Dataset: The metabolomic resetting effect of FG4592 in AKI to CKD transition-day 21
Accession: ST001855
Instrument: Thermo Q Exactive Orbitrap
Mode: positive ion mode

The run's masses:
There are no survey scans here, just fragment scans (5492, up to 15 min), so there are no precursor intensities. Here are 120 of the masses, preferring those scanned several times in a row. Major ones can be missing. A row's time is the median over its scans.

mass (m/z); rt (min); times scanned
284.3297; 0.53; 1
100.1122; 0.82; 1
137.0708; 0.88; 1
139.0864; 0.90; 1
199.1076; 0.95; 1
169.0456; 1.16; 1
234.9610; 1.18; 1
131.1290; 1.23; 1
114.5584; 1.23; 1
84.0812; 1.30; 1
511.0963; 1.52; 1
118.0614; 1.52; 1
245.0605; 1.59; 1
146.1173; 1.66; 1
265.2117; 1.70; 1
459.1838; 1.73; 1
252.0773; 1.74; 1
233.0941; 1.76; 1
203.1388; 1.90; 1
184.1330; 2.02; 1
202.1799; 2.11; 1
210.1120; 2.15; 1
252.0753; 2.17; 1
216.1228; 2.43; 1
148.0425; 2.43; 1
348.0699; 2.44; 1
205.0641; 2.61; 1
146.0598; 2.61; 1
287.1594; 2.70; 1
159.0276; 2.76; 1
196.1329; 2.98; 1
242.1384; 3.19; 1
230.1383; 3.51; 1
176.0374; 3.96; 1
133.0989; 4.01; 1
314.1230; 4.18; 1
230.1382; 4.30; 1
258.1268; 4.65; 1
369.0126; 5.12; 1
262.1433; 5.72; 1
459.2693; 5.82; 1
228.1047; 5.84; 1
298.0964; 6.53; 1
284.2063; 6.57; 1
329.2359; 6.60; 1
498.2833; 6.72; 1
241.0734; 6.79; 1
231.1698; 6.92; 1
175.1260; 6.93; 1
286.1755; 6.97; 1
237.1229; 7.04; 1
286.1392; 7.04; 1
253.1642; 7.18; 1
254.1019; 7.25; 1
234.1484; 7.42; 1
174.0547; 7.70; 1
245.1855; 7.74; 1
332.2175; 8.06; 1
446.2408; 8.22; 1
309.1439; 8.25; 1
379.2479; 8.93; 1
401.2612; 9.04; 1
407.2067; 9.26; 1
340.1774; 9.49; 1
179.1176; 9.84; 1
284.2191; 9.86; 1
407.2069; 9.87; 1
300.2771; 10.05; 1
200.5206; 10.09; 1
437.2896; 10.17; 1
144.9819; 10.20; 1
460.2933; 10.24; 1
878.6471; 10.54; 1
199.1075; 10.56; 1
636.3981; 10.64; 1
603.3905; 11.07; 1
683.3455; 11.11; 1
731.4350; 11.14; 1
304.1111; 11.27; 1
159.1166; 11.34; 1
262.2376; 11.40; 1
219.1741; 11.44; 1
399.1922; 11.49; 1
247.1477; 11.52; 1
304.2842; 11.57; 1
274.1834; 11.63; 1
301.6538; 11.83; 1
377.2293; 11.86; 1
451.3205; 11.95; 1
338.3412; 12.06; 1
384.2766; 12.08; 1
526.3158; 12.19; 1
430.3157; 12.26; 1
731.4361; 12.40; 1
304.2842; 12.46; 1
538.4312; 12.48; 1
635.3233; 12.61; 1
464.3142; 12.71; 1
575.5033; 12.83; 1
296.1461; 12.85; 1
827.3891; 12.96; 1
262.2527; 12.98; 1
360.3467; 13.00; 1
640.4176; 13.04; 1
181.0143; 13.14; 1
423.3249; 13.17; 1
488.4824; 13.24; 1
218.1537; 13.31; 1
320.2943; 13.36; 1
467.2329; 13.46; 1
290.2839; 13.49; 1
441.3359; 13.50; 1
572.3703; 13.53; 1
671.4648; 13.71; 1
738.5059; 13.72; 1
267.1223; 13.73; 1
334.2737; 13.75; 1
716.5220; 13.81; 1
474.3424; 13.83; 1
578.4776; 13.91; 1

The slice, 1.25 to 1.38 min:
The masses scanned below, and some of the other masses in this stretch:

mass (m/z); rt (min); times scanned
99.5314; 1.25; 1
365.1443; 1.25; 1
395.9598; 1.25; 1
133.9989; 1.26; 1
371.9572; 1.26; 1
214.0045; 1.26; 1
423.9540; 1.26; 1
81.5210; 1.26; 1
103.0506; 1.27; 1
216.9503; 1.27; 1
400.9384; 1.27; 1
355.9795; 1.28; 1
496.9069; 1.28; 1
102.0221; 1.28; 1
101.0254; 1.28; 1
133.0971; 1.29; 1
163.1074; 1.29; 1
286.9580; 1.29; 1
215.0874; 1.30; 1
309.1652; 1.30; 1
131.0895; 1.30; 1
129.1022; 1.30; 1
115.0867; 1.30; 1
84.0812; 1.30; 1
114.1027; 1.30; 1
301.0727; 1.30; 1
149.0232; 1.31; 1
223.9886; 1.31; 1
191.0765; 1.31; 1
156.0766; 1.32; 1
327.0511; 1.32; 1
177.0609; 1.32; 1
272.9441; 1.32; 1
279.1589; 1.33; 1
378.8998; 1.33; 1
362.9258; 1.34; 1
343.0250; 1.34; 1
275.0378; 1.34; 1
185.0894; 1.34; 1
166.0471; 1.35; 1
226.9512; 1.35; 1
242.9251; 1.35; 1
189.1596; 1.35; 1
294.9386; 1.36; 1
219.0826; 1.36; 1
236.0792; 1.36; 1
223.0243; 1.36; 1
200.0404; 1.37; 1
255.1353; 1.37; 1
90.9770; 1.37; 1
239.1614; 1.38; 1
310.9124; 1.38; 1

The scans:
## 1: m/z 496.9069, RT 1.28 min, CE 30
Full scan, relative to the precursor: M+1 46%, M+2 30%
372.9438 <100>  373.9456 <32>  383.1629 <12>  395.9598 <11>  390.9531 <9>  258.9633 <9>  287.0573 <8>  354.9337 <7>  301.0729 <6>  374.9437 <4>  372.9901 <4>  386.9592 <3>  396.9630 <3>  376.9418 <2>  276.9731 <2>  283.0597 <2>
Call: Reads as inorganic or metal-containing ion.

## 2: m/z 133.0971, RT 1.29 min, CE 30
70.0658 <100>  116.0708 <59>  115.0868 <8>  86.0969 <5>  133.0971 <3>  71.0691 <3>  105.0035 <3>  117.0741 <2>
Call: [M+H]+ of C5H12N2O2, probably Ornithine, NCCCC(N)C(=O)O. Class: Carboxylic acids and derivatives. The spectrum may be mixed.
Peak assignments:
- 133.0971 precursor
- 116.0708 C5H10NO2+
- 115.0868 C5H11N2O+
- 70.0658 C4H8N+
Structure candidates for C5H12N2O2 [M+H]+, most likely first:
- Ornithine, NCCCC(N)C(=O)O (83%)
- not listed (17%)

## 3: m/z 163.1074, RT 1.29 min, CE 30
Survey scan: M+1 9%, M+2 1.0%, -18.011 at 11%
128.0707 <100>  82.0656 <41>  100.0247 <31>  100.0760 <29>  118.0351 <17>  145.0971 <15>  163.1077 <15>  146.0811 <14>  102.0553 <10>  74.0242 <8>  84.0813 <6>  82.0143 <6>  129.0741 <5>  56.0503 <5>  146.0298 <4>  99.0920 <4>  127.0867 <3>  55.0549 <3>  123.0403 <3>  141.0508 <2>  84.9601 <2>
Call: Ion C6H15N2O3+, likely [M+H]+ of C6H14N2O3; structure open.
Peak assignments:
- 163.1077 precursor
- 146.0811 C6H12NO3+
- 145.0971 C6H13N2O2+
- 128.0707 C6H10NO2+
- 102.0553 C4H8NO2+
- 100.0760 C5H10NO+
- 84.0813 C5H10N+
- 82.0656 C5H8N+
- 74.0242 C2H4NO2+
- 56.0503 C3H6N+
Structure candidates for C6H14N2O3 [M+H]+, most likely first:
- 5-hydroxylysine, NCC(O)CCC(N)C(=O)O (37%)
- 2,6-diamino-6-hydroxyhexanoic acid, NC(O)CCCC(N)C(=O)O (5%)
- not listed (58%)

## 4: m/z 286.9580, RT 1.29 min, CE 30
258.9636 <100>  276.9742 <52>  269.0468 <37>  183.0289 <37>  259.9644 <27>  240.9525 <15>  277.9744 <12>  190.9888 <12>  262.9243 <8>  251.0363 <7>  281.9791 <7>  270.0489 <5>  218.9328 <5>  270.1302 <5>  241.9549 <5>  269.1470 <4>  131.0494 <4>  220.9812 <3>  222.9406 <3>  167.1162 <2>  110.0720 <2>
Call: Reads as inorganic or metal-containing ion. The spectrum may be mixed.

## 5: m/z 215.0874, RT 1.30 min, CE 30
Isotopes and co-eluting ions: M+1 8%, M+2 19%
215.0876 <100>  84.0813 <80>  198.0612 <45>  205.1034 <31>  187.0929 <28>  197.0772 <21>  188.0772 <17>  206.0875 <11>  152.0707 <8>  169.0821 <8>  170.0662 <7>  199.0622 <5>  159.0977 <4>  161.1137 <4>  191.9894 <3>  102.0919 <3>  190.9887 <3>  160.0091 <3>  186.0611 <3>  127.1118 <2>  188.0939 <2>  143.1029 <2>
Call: Neutral losses: NH3 to 198.0612, H2O to 197.0772, HCN to 188.0772, CO to 187.0929.

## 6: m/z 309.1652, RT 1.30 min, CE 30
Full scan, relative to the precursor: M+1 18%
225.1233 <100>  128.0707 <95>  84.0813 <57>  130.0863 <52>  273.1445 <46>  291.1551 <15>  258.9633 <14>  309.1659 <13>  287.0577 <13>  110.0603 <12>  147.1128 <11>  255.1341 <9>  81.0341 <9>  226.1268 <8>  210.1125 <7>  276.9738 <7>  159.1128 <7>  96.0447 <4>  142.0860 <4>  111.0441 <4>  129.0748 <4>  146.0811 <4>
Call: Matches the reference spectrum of fructosyl-lysine. Formula C12H24N2O7, ion [M+H]+, structure C(O)(C(O)CO)C(O)C(=O)CNCCCCC(N)C(=O)O. Isomers are not excluded.
Peak assignments:
- 309.1659 precursor
- 291.1551 C12H23N2O6+
- 273.1445 C12H21N2O5+
- 255.1341 C12H19N2O4+
- 225.1233 C11H17N2O3+
- 159.1128 C7H15N2O2+
- 147.1128 C6H15N2O2+
- 146.0811 C6H12NO3+
- 130.0863 C6H12NO2+
- 128.0707 C6H10NO2+
- 111.0441 C6H7O2+
- 110.0603 C6H8NO+
- 96.0447 C5H6NO+
- 84.0813 C5H10N+
- 81.0341 C5H5O+

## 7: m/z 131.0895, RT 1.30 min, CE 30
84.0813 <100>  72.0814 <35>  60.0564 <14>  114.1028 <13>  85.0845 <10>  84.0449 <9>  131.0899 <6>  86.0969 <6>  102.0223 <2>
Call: No confident match or formula. The spectrum may be mixed.

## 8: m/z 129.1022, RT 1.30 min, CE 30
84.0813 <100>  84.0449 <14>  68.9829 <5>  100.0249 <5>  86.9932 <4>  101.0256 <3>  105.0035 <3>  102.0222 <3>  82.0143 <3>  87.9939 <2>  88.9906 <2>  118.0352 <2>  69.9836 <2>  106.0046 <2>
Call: The ion is C6H13N2O+. A better scan would help confirm this. The spectrum may be mixed.
Peak assignments:
- 84.0813 C5H10N+
- 84.0449 C4H6NO+
Structure candidates for C6H12N2O [M+H]+, most likely first:
- 5-(dimethylamino)pyrrolidin-2-one, CN(C)C1CCC(=O)N1 (7%)
- NC1CCCCNC1=O (5%)
- not listed (88%)

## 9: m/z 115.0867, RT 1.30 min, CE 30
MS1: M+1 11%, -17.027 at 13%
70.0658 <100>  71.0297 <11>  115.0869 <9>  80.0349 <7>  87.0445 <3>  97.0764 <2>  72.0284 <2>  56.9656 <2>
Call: Comes out with scan 2, and the two masses fit one molecule, C5H12N2O2, as [M+H]+ there and [M+H-H2O]+ here. That would make the ion C5H11N2O+.
Peak assignments:
- 115.0869 precursor
- 70.0658 C4H8N+
Structure candidates, most likely first:
- 3-aminopiperidin-2-one, NC1CCCNC1=O as [M+H]+ (37%)
- prolinamide, NC(=O)C1CCCN1 as [M+H]+ (6%)
- Ornithine, NCCCC(N)C(=O)O as [M+H-H2O]+ (5%)
- not listed (52%)

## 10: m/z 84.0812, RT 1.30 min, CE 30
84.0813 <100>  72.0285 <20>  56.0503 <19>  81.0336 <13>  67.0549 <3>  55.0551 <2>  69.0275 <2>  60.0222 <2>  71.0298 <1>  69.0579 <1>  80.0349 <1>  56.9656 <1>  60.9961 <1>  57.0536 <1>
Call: Neutral losses: C2H4 to 56.0503. Small ions: 67.0549 C5H7+. The spectrum may be mixed.

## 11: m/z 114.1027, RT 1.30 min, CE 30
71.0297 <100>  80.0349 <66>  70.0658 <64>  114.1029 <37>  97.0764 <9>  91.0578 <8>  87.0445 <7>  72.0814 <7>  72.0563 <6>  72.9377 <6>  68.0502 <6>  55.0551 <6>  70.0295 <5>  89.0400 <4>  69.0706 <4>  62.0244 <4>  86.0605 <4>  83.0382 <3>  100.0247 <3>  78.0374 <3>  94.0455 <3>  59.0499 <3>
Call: Ion C5H12N3+, likely [M+H]+ of C5H11N3; structure open. Some main peaks are unassigned, so the spectrum may be mixed. The spectrum may be mixed.

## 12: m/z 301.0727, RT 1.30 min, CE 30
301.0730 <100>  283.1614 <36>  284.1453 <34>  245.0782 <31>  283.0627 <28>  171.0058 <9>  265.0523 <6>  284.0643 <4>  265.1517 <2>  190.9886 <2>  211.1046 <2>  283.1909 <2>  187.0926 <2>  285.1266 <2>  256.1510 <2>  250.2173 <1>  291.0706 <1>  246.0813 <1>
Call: Neutral losses: H2O to 283.0627. The spectrum may be mixed.

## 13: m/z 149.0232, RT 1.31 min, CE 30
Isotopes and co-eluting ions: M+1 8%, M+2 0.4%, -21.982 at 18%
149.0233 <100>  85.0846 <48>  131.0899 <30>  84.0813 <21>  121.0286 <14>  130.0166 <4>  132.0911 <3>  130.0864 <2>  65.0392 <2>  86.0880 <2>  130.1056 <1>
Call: Neutral losses: CO to 121.0286.

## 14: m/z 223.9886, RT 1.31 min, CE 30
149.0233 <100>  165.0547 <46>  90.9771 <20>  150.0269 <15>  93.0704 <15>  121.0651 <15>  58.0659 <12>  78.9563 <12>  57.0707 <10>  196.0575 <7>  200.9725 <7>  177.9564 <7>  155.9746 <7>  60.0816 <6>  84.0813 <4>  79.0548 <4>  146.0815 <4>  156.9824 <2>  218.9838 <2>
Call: Unassigned. The spectrum may be mixed.

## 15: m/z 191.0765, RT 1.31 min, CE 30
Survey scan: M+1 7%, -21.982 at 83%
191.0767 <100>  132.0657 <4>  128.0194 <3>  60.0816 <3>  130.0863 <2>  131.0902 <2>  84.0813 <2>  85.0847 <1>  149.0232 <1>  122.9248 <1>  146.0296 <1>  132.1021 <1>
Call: Not annotated.

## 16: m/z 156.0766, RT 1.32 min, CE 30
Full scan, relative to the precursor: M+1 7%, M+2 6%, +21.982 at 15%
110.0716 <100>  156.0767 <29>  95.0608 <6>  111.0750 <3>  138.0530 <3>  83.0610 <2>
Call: Best structure, with high confidence: histidine, NC(Cc1c[nH]cn1)C(=O)O (C6H9N3O2, [M+H]+).
Peak assignments:
- 156.0767 precursor
- 110.0716 C5H8N3+ histidine immonium
- 95.0608 C5H7N2+
Structure candidates for C6H9N3O2 [M+H]+, most likely first:
- histidine, NC(Cc1c[nH]cn1)C(=O)O (91%)
- not listed (9%)

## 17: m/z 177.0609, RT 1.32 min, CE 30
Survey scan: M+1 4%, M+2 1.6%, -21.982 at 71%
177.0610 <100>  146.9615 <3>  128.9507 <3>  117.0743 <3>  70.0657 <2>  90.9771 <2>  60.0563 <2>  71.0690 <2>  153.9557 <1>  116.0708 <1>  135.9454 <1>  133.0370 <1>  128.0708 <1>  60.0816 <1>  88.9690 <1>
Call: Elutes with scan 2, and the two masses fit one molecule, C5H12N2O2, as [M+H]+ there and [M+2Na-H]+ here. Going by this scan only: Not annotated.

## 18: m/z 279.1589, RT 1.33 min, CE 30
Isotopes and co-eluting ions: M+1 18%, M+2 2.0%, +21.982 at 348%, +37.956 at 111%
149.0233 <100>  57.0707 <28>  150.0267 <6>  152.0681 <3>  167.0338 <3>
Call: Tentatively Dibutyl phthalate, CCCCOC(=O)c1ccccc1C(=O)OCCCC or a related isomer (C16H22O4, [M+H]+).
Peak assignments:
- 149.0233 C8H5O3+
- 57.0707 C4H9+

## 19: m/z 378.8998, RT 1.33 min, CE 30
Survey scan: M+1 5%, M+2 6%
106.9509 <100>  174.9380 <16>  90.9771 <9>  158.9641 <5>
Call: Reads as inorganic or metal-containing ion.

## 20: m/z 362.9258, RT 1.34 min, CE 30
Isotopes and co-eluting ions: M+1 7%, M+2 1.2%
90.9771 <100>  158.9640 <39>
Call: Reads as salt cluster ion.

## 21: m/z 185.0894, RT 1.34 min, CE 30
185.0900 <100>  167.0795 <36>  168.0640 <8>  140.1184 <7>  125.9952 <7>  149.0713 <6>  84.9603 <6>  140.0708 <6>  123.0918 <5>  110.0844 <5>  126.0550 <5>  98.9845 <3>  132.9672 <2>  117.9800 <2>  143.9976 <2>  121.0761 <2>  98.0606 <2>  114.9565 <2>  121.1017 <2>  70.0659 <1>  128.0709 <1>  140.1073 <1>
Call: Elutes with scan 3, and together they fit one molecule, C6H14N2O3, as [M+H]+ there and [M+Na]+ here. So this ion is probably C6H14N2NaO3+.
Peak assignments:
- 185.0900 precursor
- 168.0640 C6H11NNaO3+
- 167.0795 C6H12N2NaO2+
- 128.0709 C6H10NO2+
- 126.0550 C6H8NO2+
- 98.0606 C5H8NO+
- 70.0659 C4H8N+

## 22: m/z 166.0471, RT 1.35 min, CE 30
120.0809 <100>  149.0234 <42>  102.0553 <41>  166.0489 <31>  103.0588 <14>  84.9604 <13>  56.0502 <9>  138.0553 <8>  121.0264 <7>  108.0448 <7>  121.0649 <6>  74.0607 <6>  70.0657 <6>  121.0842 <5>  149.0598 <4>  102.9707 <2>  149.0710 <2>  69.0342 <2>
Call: Small ions: 102.0553 C4H8NO2+, 74.0607 C3H8NO+, 70.0657 C4H8N+, 56.0502 C3H6N+. The spectrum may be mixed.

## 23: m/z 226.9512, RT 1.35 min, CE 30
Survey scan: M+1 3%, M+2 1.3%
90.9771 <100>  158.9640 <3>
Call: Reads as salt cluster ion.

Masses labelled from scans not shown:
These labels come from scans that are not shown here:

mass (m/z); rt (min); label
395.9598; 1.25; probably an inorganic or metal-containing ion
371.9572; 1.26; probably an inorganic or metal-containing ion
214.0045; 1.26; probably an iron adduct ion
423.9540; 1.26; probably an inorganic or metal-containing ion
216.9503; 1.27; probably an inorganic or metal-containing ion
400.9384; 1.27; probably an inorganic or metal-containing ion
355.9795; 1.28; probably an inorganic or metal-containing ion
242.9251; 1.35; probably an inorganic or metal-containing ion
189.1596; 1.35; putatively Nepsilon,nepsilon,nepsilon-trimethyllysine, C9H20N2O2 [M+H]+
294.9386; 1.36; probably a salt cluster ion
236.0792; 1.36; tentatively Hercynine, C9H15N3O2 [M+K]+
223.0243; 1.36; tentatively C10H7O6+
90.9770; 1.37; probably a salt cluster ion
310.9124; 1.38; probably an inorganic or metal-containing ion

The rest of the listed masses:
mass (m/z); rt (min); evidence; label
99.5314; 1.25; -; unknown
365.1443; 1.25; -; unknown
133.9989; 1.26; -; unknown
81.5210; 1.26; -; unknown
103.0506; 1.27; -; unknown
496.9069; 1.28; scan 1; probably an inorganic or metal-containing ion
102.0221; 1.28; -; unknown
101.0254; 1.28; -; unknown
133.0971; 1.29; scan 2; likely Ornithine, C5H12N2O2 [M+H]+ (the spectrum may be mixed)
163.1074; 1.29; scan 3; probably C6H14N2O3 [M+H]+
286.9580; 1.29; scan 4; probably an inorganic or metal-containing ion
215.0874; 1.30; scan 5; unknown
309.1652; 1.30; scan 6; putatively fructosyl-lysine, C12H24N2O7 [M+H]+
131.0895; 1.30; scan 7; unknown
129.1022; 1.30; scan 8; probably C6H13N2O+ (the spectrum may be mixed)
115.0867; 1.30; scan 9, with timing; probably [M+H-H2O]+ of the molecule that gives 133.0971 (likely Ornithine)
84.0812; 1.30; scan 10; unknown
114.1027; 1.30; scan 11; probably C5H11N3 [M+H]+ (the spectrum may be mixed)
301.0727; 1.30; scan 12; unknown
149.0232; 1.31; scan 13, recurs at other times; unknown (perhaps background, or a peak's tail)
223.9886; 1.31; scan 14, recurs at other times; unknown (perhaps background, or a peak's tail)
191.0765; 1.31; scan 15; unknown
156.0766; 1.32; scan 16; histidine, C6H9N3O2 [M+H]+
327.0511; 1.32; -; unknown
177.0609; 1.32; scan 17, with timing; probably [M+2Na-H]+ of the molecule that gives 133.0971 (likely Ornithine)
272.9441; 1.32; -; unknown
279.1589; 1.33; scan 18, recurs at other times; tentatively Dibutyl phthalate or an isomer, C16H22O4 [M+H]+, usually a lab contaminant (perhaps background, or a peak's tail)
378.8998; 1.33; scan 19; probably an inorganic or metal-containing ion
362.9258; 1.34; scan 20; probably a salt cluster ion
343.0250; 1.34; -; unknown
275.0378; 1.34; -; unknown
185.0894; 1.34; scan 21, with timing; probably [M+Na]+ of the molecule that gives 163.1074 (C6H14N2O3)
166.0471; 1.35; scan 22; unknown
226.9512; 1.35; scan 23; probably a salt cluster ion
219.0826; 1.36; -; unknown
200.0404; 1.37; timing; probably [M+2Na-H]+ of the molecule that gives 156.0766 (histidine)
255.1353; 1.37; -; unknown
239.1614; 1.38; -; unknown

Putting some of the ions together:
- At 1.29 min, 3 masses probably come from one molecule, likely Ornithine (C5H12N2O2): 133.0971 [M+H]+, 115.0867 [M+H-H2O]+ and 177.0609 [M+2Na-H]+.
- At 1.29 min, 2 masses probably come from one molecule, C6H14N2O3: 163.1074 [M+H]+ and 185.0894 [M+Na]+.
- At 1.32 min, 2 masses probably come from one molecule, histidine (C6H9N3O2): 156.0766 [M+H]+ and 200.0404 [M+2Na-H]+.